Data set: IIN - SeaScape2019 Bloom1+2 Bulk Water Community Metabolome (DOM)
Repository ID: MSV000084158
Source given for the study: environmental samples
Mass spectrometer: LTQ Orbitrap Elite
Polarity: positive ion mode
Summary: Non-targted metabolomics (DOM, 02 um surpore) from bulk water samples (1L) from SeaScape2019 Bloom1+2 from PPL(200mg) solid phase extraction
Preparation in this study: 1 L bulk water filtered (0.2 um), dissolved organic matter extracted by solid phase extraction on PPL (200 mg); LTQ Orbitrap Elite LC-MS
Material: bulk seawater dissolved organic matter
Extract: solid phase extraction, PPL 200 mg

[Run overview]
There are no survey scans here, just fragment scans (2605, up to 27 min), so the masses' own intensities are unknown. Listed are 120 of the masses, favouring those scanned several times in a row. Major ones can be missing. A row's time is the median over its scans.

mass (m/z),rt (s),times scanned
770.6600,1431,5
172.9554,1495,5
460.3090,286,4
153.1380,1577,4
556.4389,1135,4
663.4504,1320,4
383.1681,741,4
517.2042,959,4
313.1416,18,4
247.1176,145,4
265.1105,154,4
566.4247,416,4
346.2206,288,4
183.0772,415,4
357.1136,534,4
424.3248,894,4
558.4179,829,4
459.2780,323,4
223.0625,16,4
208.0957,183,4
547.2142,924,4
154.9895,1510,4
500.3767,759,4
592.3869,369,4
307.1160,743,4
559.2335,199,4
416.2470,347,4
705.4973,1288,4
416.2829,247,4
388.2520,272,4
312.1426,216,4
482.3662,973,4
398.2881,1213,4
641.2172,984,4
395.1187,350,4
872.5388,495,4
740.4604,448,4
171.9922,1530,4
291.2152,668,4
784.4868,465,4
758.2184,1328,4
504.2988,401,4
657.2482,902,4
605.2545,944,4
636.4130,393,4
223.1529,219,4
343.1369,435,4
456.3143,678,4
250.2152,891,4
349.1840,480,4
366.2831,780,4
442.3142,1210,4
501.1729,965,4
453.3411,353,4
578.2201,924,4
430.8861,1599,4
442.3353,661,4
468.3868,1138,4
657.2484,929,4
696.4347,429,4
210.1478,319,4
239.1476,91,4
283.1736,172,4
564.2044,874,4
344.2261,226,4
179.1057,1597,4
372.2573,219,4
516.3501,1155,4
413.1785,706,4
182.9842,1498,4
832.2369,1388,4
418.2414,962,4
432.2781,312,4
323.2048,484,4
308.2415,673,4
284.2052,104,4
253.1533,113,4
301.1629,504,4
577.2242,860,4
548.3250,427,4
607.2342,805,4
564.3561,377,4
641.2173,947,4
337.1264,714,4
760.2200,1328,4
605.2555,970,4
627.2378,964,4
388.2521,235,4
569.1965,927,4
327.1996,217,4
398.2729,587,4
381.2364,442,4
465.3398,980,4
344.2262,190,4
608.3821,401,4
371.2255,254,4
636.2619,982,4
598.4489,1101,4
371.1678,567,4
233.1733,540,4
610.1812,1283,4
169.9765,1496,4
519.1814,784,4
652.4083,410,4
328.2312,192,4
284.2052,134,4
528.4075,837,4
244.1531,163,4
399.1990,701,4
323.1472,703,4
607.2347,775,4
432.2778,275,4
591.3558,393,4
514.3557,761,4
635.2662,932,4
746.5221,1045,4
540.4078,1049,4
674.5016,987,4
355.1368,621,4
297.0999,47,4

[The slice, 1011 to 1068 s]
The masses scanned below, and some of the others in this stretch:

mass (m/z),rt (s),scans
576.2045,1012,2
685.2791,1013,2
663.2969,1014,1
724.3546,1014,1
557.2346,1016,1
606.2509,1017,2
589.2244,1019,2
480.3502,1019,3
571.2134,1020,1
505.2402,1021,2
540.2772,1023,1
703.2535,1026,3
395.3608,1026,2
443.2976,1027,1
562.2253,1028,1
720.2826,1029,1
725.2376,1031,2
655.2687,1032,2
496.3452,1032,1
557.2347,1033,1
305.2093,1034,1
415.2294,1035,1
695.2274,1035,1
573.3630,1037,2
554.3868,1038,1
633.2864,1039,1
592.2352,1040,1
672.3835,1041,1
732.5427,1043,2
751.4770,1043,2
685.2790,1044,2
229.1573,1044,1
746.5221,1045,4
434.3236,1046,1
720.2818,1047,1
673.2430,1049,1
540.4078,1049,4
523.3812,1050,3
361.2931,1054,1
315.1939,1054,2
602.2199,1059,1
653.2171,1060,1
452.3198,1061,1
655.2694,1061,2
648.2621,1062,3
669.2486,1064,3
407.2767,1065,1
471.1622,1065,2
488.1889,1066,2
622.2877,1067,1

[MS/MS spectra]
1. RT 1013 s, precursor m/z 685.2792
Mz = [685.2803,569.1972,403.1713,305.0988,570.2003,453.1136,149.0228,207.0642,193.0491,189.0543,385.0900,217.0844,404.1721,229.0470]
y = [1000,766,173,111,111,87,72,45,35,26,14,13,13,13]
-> Ion formula probably C34H46NaO13+.
Fragment ions: 685.2803 precursor; 569.1972 C28H34NaO11+ (C6H12O2 lost); 453.1136 C22H22NaO9+; 403.1713 C20H28NaO7+; 305.0988 C14H18NaO6+; 207.0642 C11H11O4+; 193.0491 C10H9O4+; 149.0228 C8H5O3+

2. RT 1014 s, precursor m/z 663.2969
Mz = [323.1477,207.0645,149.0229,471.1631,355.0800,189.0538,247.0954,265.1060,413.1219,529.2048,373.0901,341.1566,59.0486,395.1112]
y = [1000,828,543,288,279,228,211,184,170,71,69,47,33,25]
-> C34H47O13+; most likely C34H46O13 as [M+H]+. No structure assigned. Likely class: Carboxylic acids and derivatives.
Fragment ions: 529.2048 C28H33O10+ (C6H14O3 lost); 471.1631 C25H27O9+ (C9H20O4 lost); 413.1219 C22H21O8+; 373.0901 C19H17O8+; 355.0800 C19H15O7+; 323.1477 C17H23O6+; 265.1060 C14H17O5+; 247.0954 C14H15O4+; 207.0645 C11H11O4+; 189.0538 C11H9O3+; 149.0229 C8H5O3+

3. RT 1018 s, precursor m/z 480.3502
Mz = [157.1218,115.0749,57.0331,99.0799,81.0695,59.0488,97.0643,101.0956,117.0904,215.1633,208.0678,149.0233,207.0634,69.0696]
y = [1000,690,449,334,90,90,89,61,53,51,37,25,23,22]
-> C24H50NO8+; most likely C24H46O8 as [M+NH4]+. No structure assigned.
Fragment ions: 215.1633 C12H23O3+; 157.1218 C9H17O2+; 117.0904 C6H13O2+; 115.0749 C6H11O2+; 101.0956 C6H13O+; 99.0799 C6H11O+; 97.0643 C6H9O+; 81.0695 C6H9+; 59.0488 C3H7O+; 57.0331 C3H5O+

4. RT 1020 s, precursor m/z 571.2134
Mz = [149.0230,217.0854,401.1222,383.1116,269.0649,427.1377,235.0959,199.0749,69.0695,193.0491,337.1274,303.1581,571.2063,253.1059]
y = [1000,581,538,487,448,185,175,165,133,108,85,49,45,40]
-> Ion formula probably C30H35O11+.
Fragment ions: 427.1377 C23H23O8+ (C7H12O3 lost); 401.1222 C21H21O8+ (C9H14O3 lost); 383.1116 C21H19O7+ (C9H16O4 lost); 337.1274 C17H21O7+; 303.1581 C18H23O4+; 269.0649 C12H13O7+; 235.0959 C13H15O4+; 217.0854 C13H13O3+; 199.0749 C13H11O2+; 193.0491 C10H9O4+; 149.0230 C8H5O3+; 69.0695 C5H9+

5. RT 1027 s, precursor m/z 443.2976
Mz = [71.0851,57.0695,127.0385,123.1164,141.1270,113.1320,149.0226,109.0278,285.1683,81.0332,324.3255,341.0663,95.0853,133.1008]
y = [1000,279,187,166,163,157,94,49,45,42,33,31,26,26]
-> Ion formula probably C24H43O7+.
Fragment ions: 285.1683 C15H25O5+ (C9H18O2 lost); 149.0226 C8H5O3+; 141.1270 C9H17O+; 127.0385 C6H7O3+; 123.1164 C9H15+; 113.1320 C8H17+; 109.0278 C6H5O2+; 81.0332 C5H5O+; 71.0851 C5H11+; 57.0695 C4H9+

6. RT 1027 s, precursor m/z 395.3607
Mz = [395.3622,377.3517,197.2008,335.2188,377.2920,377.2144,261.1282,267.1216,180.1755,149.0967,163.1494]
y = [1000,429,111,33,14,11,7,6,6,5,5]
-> Ion formula probably C24H47N2O2+.
Structure candidates for C24H46N2O2 [M+H]+, most likely first: 1,14-diazacyclohexacosane-2,15-dione, O=C1CCCCCCCCCCCNC(=O)CCCCCCCCCCCN1 (0.35); other (0.65)
Fragment ions: 395.3622 precursor; 377.3517 C24H45N2O+ (H2O lost); 197.2008 C12H25N2+ (C12H22O2 lost)

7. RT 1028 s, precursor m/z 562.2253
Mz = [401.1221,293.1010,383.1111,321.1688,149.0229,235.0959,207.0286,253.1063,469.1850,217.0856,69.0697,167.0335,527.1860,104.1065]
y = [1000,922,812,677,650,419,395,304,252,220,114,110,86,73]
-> C28H36NO11+; most likely C28H32O11 as [M+NH4]+. No structure assigned.
Fragment ions: 469.1850 C26H29O8+ (C2H7NO3 lost); 401.1221 C21H21O8+ (C7H15NO3 lost); 383.1111 C21H19O7+ (C7H17NO4 lost); 321.1688 C18H25O5+; 293.1010 C15H17O6+; 253.1063 C13H17O5+; 235.0959 C13H15O4+; 217.0856 C13H13O3+; 207.0286 C10H7O5+; 167.0335 C8H7O4+; 149.0229 C8H5O3+; 69.0697 C5H9+

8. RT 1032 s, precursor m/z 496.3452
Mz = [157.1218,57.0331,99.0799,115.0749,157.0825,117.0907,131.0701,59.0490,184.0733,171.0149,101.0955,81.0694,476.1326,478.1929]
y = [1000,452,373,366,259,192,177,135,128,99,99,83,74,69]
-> C24H50NO9+; most likely C24H46O9 as [M+NH4]+. No structure assigned.
Fragment ions: 157.1218 C9H17O2+; 131.0701 C6H11O3+; 117.0907 C6H13O2+; 115.0749 C6H11O2+; 101.0955 C6H13O+; 99.0799 C6H11O+; 81.0694 C6H9+; 59.0490 C3H7O+; 57.0331 C3H5O+

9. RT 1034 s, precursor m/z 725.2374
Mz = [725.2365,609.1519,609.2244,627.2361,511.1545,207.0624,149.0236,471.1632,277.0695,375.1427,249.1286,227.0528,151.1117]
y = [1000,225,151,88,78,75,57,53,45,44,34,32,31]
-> Ion formula probably C35H42NaO15+.

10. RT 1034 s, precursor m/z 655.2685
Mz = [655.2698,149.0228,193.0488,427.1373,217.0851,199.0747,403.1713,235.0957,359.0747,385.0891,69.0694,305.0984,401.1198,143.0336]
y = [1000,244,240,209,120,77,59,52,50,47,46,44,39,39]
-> Ion formula probably C33H44NaO12+. This scan alone may not settle the call.
Fragment ions: 655.2698 precursor; 427.1373 C23H23O8+; 403.1713 C20H28NaO7+; 401.1198 C19H22NaO8+; 385.0891 C18H18NaO8+; 359.0747 C18H15O8+; 305.0984 C14H18NaO6+; 235.0957 C13H15O4+; 217.0851 C13H13O3+; 199.0747 C13H11O2+; 193.0488 C10H9O4+; 149.0228 C8H5O3+; 143.0336 C6H7O4+; 69.0694 C5H9+

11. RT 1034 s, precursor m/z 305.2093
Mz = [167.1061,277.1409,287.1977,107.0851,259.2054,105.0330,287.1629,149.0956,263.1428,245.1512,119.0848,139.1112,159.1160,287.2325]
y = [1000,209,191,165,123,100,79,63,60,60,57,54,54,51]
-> C19H29O3+; most likely C19H28O3 as [M+H]+. No structure assigned.
Structure candidates for C19H28O3 [M+H]+, most likely first: 11-Ketoandrosterone, CC12CC(=O)C3C(CCC4CC(O)CCC43C)C1CCC2=O (0.24); other (0.76)
Fragment ions: 259.2054 C18H27O+ (CH2O2 lost); 167.1061 C10H15O2+ (C9H14O lost); 159.1160 C12H15+ (C7H14O3 lost); 149.0956 C10H13O+ (C9H16O2 lost); 139.1112 C9H15O+ (C10H14O2 lost); 119.0848 C9H11+ (C10H18O3 lost); 107.0851 C8H11+ (C11H18O3 lost); 105.0330 C7H5O+

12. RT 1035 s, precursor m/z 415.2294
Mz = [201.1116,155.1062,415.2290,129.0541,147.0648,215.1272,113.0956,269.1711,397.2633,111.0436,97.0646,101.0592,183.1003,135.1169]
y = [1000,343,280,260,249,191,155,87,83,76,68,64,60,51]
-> Small ions: 155.1062 C9H15O2+, 147.0648 C6H11O4+, 129.0541 C6H9O3+, 113.0956 C7H13O+, 111.0436 C6H7O2+, 101.0592 C5H9O2+, 97.0646 C6H9O+. Ranked ion formulas (unconfirmed): C21H35O8+, score 0.10.

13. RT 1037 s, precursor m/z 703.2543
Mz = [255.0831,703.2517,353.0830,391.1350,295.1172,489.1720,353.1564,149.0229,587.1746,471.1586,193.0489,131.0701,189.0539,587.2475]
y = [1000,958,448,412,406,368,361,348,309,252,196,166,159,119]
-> C33H44NaO15+; most likely C33H44O15 as [M+Na]+. No structure assigned.
Fragment ions: 703.2517 precursor; 587.2475 C31H39O11+ (C2H5NaO4 lost); 489.1720 C23H30NaO10+; 391.1350 C18H24NaO8+; 353.1564 C16H26NaO7+; 353.0830 C14H18NaO9+; 295.1172 C15H19O6+; 255.0831 C10H16NaO6+; 193.0489 C10H9O4+; 189.0539 C11H9O3+; 149.0229 C8H5O3+; 131.0701 C6H11O3+

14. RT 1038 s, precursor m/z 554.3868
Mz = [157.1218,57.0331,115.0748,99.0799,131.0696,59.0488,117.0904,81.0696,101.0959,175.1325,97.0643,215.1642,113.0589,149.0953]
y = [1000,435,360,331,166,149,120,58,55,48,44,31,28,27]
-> C27H56NO10+; most likely C27H52O10 as [M+NH4]+. No structure assigned.
Fragment ions: 175.1325 C9H19O3+; 157.1218 C9H17O2+; 131.0696 C6H11O3+; 117.0904 C6H13O2+; 115.0748 C6H11O2+; 101.0959 C6H13O+; 99.0799 C6H11O+; 97.0643 C6H9O+; 81.0696 C6H9+; 59.0488 C3H7O+; 57.0331 C3H5O+

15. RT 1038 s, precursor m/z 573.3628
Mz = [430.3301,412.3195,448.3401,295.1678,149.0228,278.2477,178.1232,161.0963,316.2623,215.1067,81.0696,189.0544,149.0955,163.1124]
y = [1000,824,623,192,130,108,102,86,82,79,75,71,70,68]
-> Small ions: 149.0955 C10H13O+, 81.0696 C6H9+.

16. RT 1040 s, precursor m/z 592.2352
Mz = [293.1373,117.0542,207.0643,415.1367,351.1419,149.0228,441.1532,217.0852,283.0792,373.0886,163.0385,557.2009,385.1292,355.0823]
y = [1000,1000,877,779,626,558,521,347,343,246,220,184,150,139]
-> C29H38NO12+; most likely C29H34O12 as [M+NH4]+. No structure assigned.
Fragment ions: 557.2009 C29H33O11+ (H2O + NH3 lost); 441.1532 C24H25O8+ (C5H13NO4 lost); 415.1367 C22H23O8+ (C7H15NO4 lost); 351.1419 C18H23O7+; 293.1373 C16H21O5+; 217.0852 C13H13O3+; 207.0643 C11H11O4+; 163.0385 C9H7O3+; 149.0228 C8H5O3+; 117.0542 C5H9O3+

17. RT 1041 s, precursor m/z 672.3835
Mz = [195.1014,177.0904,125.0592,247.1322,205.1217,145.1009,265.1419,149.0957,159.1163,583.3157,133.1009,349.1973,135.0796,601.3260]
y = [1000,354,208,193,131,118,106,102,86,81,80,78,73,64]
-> Small ions: 159.1163 C12H15+, 149.0957 C10H13O+, 145.1009 C11H13+, 135.0796 C9H11O+, 133.1009 C10H13+, 125.0592 C7H9O2+.

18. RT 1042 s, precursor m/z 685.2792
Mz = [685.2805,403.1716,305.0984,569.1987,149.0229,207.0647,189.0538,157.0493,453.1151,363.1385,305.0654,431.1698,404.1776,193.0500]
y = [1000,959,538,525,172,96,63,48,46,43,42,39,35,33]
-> C34H46NaO13+; most likely C34H46O13 as [M+Na]+. No structure assigned.
Fragment ions: 685.2805 precursor; 569.1987 C28H34NaO11+ (C6H12O2 lost); 453.1151 C22H22NaO9+; 431.1698 C23H27O8+; 403.1716 C20H28NaO7+; 305.0984 C14H18NaO6+; 305.0654 C15H13O7+; 207.0647 C11H11O4+; 189.0538 C11H9O3+; 157.0493 C7H9O4+; 149.0229 C8H5O3+

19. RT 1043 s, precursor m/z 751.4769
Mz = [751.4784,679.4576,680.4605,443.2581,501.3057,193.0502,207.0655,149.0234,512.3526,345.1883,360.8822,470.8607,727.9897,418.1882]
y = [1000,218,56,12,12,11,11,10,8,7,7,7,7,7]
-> Ion formula probably C44H68N2O6P+. This scan alone may not settle the call.
Fragment ions: 751.4784 precursor; 679.4576 C41H64N2O4P+ (C3H4O2 lost); 501.3057 C25H46N2O6P+; 149.0234 C8H5O3+

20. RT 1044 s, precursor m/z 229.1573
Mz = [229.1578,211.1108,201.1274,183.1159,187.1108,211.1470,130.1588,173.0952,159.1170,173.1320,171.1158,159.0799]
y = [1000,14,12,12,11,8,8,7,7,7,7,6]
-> Ion formula C16H21O+; adduct and structure open.
Fragment ions: 229.1578 precursor; 211.1470 C16H19+ (H2O lost); 201.1274 C14H17O+ (C2H4 lost); 187.1108 C13H15O+ (C3H6 lost); 183.1159 C14H15+ (C2H6O lost); 173.1320 C13H17+ (C3H4O lost); 173.0952 C12H13O+ (C4H8 lost); 171.1158 C13H15+ (C3H6O lost); 159.1170 C12H15+ (C4H6O lost); 159.0799 C11H11O+ (C5H10 lost)

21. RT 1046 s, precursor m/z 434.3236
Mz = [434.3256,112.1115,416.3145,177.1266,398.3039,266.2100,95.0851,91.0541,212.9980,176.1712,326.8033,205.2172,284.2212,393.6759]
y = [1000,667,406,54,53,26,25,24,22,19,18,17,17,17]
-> Ion formula C26H44NO4+; adduct and structure open. Likely class: Steroids and steroid derivatives.
Fragment ions: 434.3256 precursor; 416.3145 C26H42NO3+ (H2O lost); 398.3039 C26H40NO2+ (2 H2O lost); 177.1266 C12H17O+; 112.1115 C7H14N+

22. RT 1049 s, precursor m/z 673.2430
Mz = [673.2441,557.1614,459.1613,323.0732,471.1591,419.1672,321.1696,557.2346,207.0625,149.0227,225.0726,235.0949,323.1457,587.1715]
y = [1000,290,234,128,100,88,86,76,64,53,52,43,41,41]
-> C32H42NaO14+; most likely C32H42O14 as [M+Na]+. No structure assigned.
Fragment ions: 673.2441 precursor; 587.1715 C27H32NaO13+ (C5H10O lost); 557.1614 C26H30NaO12+ (C6H12O2 lost); 459.1613 C22H28NaO9+; 419.1672 C20H28NaO8+; 323.1457 C15H24NaO6+; 323.0732 C13H16NaO8+; 321.1696 C18H25O5+; 235.0949 C13H15O4+; 225.0726 C9H14NaO5+; 207.0625 C9H12NaO4+; 149.0227 C8H5O3+

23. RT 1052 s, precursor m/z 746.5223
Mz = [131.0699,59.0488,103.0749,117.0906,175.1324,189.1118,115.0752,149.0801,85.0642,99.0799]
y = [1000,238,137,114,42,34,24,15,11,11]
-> C36H76NO14+; most likely C36H72O14 as [M+NH4]+. No structure assigned. Likely class: Organooxygen compounds.
Structure candidates for C36H72O14 [M+NH4]+, most likely first: CC(O)COC(C)COC(C)COC(C)COC(C)COC(C)COC(C)COC(C)COC(C)COC(C)COC(C)COCCC(=O)O (0.16); other (0.84)
Fragment ions: 175.1324 C9H19O3+; 131.0699 C6H11O3+; 117.0906 C6H13O2+; 103.0749 C5H11O2+; 59.0488 C3H7O+

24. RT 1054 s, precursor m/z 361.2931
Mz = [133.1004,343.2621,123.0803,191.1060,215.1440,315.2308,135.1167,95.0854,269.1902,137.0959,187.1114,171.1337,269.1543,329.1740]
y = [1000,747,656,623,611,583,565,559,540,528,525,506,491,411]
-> Ion formula probably C20H41O5+. This ion alone may not settle the call.

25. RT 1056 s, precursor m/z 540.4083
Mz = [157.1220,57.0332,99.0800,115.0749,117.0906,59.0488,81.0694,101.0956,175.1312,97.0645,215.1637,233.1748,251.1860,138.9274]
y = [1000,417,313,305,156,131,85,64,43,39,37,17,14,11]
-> C27H58NO9+; most likely C27H54O9 as [M+NH4]+. No structure assigned. Likely class: Organooxygen compounds.
Structure candidates for C27H54O9 [M+NH4]+, most likely first: C=CCOCC(C)OCC(C)OCC(C)OCC(C)OCC(C)OCC(C)OCC(C)OCC(C)O (in silico) (0.19); C=CCOC(C)COC(C)COC(C)COC(C)COC(C)COC(C)COC(C)COC(C)CO (in silico) (0.03); other (0.78)
Fragment ions: 157.1220 C9H17O2+; 117.0906 C6H13O2+; 115.0749 C6H11O2+; 101.0956 C6H13O+; 99.0800 C6H11O+; 81.0694 C6H9+; 59.0488 C3H7O+; 57.0332 C3H5O+

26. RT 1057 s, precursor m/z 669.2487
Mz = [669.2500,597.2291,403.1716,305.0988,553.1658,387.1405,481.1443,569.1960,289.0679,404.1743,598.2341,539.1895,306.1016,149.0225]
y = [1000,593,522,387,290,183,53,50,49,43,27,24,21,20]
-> Ion formula probably C33H42NaO13+.
Fragment ions: 669.2500 precursor; 597.2291 C30H38NaO11+ (C3H4O2 lost); 569.1960 C28H34NaO11+ (C5H8O2 lost); 553.1658 C27H30NaO11+ (C6H12O2 lost); 481.1443 C24H26NaO9+ (C9H16O4 lost); 403.1716 C20H28NaO7+; 387.1405 C19H24NaO7+; 305.0988 C14H18NaO6+; 289.0679 C13H14NaO6+

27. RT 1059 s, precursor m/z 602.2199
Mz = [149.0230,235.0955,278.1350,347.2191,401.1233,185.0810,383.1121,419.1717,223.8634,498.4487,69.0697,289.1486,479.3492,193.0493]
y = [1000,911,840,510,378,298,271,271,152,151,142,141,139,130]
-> Ion formula C30H36NO12+; adduct and structure open. Likely class: Carboxylic acids and derivatives. This scan alone may not settle the call.
Fragment ions: 419.1717 C25H25NO5+•; 383.1121 C21H19O7+; 235.0955 C13H15O4+; 193.0493 C10H9O4+; 185.0810 C9H13O4+; 149.0230 C8H5O3+; 69.0697 C5H9+

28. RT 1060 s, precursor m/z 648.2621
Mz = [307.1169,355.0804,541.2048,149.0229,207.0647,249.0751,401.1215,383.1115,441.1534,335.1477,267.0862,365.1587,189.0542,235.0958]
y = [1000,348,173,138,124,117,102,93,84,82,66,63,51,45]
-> Ranked ion formulas (unconfirmed): C32H42NO13+, score 0.62. If C32H42NO13+: assigned product ions: 541.2048 C29H33O10+, 441.1534 C24H25O8+, 401.1215 C21H21O8+, 383.1115 C21H19O7+, 365.1587 C19H25O7+, 355.0804 C19H15O7+, 335.1477 C18H23O6+, 307.1169 C16H19O6+, 267.0862 C13H15O6+, 249.0751 C13H13O5+, 235.0958 C13H15O4+, 207.0647 C11H11O4+, 189.0542 C11H9O3+, 149.0229 C8H5O3+.

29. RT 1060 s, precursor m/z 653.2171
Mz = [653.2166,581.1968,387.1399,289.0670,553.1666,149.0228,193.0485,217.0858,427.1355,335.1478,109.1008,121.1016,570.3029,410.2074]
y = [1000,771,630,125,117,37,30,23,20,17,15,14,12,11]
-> Ion formula probably C32H38NaO13+.
Fragment ions: 653.2166 precursor; 581.1968 C29H34NaO11+ (C3H4O2 lost); 553.1666 C27H30NaO11+ (C5H8O2 lost); 387.1399 C19H24NaO7+; 289.0670 C13H14NaO6+; 149.0228 C8H5O3+

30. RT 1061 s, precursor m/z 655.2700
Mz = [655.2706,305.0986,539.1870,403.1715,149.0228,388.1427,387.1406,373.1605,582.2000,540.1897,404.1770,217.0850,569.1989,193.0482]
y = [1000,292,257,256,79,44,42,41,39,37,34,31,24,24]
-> C33H44NaO12+; most likely C33H44O12 as [M+Na]+. No structure assigned.
Fragment ions: 655.2706 precursor; 539.1870 C27H32NaO10+ (C6H12O2 lost); 403.1715 C20H28NaO7+; 387.1406 C19H24NaO7+; 373.1605 C19H26NaO6+; 305.0986 C14H18NaO6+; 217.0850 C13H13O3+; 193.0482 C10H9O4+; 149.0228 C8H5O3+

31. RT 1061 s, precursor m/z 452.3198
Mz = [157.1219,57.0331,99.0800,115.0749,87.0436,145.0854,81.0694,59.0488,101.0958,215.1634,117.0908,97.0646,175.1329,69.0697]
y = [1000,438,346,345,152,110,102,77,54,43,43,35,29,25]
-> C22H46NO8+; most likely C22H42O8 as [M+NH4]+. No structure assigned.
Fragment ions: 215.1634 C12H23O3+; 157.1219 C9H17O2+; 145.0854 C7H13O3+; 117.0908 C6H13O2+; 115.0749 C6H11O2+; 101.0958 C6H13O+; 99.0800 C6H11O+; 87.0436 C4H7O2+; 81.0694 C6H9+; 59.0488 C3H7O+; 57.0331 C3H5O+

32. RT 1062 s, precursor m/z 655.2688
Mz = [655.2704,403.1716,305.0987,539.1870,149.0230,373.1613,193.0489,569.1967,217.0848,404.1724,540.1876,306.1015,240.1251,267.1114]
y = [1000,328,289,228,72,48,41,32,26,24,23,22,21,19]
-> C33H44NaO12+; most likely C33H44O12 as [M+Na]+. No structure assigned.
Fragment ions: 655.2704 precursor; 569.1967 C28H34NaO11+ (C5H10O lost); 539.1870 C27H32NaO10+ (C6H12O2 lost); 403.1716 C20H28NaO7+; 373.1613 C19H26NaO6+; 305.0987 C14H18NaO6+; 217.0848 C13H13O3+; 193.0489 C10H9O4+; 149.0230 C8H5O3+

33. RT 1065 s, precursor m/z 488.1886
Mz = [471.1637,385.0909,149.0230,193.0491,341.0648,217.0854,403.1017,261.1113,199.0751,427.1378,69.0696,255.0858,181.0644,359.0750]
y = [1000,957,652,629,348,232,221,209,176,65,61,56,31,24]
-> C25H30NO9+; most likely C25H26O9 as [M+NH4]+. No structure assigned.
Fragment ions: 471.1637 C25H27O9+ (NH3 lost); 427.1378 C23H23O8+ (C2H7NO lost); 403.1017 C20H19O9+ (C5H11N lost); 385.0909 C20H17O8+ (C5H13NO lost); 341.0648 C18H13O7+ (C7H17NO2 lost); 261.1113 C15H17O4+; 255.0858 C12H15O6+; 217.0854 C13H13O3+; 199.0751 C13H11O2+; 193.0491 C10H9O4+; 149.0230 C8H5O3+; 69.0696 C5H9+

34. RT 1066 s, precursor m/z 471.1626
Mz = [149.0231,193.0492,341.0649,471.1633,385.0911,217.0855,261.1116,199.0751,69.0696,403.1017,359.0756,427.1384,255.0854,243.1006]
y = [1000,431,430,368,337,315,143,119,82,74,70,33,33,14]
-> Appears at about the same time as scan 33, and the two masses fit one molecule, C25H26O9, as [M+NH4]+ there and [M+H]+ here. So this ion is probably C25H27O9+.
Fragment ions: 471.1633 precursor; 403.1017 C20H19O9+ (C5H8 lost); 385.0911 C20H17O8+ (C5H10O lost); 359.0756 C18H15O8+ (C7H12O lost); 341.0649 C18H13O7+ (C7H14O2 lost); 261.1116 C15H17O4+; 217.0855 C13H13O3+; 199.0751 C13H11O2+; 193.0492 C10H9O4+; 149.0231 C8H5O3+; 69.0696 C5H9+

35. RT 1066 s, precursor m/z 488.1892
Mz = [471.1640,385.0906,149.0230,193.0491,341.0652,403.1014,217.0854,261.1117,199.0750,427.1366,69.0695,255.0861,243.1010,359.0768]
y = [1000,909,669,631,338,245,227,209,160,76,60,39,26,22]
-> C25H30NO9+; most likely C25H26O9 as [M+NH4]+. No structure assigned.
Fragment ions: 471.1640 C25H27O9+ (NH3 lost); 427.1366 C23H23O8+ (C2H7NO lost); 403.1014 C20H19O9+ (C5H11N lost); 385.0906 C20H17O8+ (C5H13NO lost); 341.0652 C18H13O7+ (C7H17NO2 lost); 261.1117 C15H17O4+; 217.0854 C13H13O3+; 199.0750 C13H11O2+; 193.0491 C10H9O4+; 149.0230 C8H5O3+; 69.0695 C5H9+

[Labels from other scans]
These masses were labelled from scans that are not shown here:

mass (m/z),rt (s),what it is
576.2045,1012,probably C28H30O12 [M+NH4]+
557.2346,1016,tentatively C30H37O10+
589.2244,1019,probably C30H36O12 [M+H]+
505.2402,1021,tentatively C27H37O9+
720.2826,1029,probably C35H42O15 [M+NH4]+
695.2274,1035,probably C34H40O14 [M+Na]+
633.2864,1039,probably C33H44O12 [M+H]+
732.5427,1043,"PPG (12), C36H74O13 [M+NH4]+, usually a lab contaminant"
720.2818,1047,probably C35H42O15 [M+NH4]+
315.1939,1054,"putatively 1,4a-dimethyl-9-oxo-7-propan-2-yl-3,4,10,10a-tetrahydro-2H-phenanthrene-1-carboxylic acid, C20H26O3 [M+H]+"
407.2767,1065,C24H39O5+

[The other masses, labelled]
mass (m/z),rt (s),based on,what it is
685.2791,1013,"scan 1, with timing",probably [M+Na]+ of the molecule that gives 663.2969 (C34H46O13)
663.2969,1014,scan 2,probably C34H46O13 [M+H]+
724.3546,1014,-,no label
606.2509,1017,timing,probably [M+NH4]+ of the molecule that gives 589.2244 (C30H36O12)
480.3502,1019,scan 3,probably C24H46O8 [M+NH4]+
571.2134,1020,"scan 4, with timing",probably [M+H-H2O]+ of the molecule that gives 589.2244 (C30H36O12)
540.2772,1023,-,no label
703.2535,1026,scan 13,probably C33H44O15 [M+Na]+
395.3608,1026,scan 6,tentatively C24H47N2O2+
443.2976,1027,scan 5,tentatively C24H43O7+
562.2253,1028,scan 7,probably C28H32O11 [M+NH4]+
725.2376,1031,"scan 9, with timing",probably [M+Na]+ of the molecule that gives 720.2826 (C35H42O15)
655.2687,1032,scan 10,tentatively C33H44NaO12+
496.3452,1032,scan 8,probably C24H46O9 [M+NH4]+
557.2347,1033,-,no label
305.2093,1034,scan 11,probably C19H28O3 [M+H]+
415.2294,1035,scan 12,no label
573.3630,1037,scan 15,no label
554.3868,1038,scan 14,probably C27H52O10 [M+NH4]+
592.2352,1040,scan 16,probably C29H34O12 [M+NH4]+
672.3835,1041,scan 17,no label
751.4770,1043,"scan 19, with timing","tentatively C44H68N2O6P+, though it may just be [M+Na]+ of the molecule that gives 746.5221 (C36H72O14)"
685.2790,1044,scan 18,probably C34H46O13 [M+Na]+
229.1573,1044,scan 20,C16H21O+
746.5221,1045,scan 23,probably C36H72O14 [M+NH4]+
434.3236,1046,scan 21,C26H44NO4+
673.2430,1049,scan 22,probably C32H42O14 [M+Na]+
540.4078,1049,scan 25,probably C27H54O9 [M+NH4]+
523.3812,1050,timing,probably [M+H]+ of the molecule that gives 540.4078 (C27H54O9)
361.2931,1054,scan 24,tentatively C20H41O5+
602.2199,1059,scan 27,probably C30H36NO12+
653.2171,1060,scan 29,tentatively C32H38NaO13+
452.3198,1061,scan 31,probably C22H42O8 [M+NH4]+
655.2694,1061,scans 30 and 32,probably C33H44O12 [M+Na]+
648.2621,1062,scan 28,no label
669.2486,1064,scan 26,tentatively C33H42NaO13+
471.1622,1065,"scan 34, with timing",probably [M+H]+ of the molecule that gives 488.1889 (C25H26O9)
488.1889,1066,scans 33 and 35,probably C25H26O9 [M+NH4]+
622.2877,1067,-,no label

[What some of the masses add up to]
- At 1014 s, 2 masses probably come from one molecule, C34H46O13: 663.2969 [M+H]+ and 685.2791 [M+Na]+.
- At 1019 s, 3 masses probably come from one molecule, C30H36O12: 589.2244 [M+H]+, 606.2509 [M+NH4]+ and 571.2134 [M+H-H2O]+.
- At 1029 s, 2 masses probably come from one molecule, C35H42O15: 720.2826 [M+NH4]+ and 725.2376 [M+Na]+.
- At 1049 s, 2 masses probably come from one molecule, C27H54O9: 540.4078 [M+NH4]+ and 523.3812 [M+H]+.
- At 1066 s, 2 masses probably come from one molecule, C25H26O9: 488.1889 [M+NH4]+ and 471.1622 [M+H]+.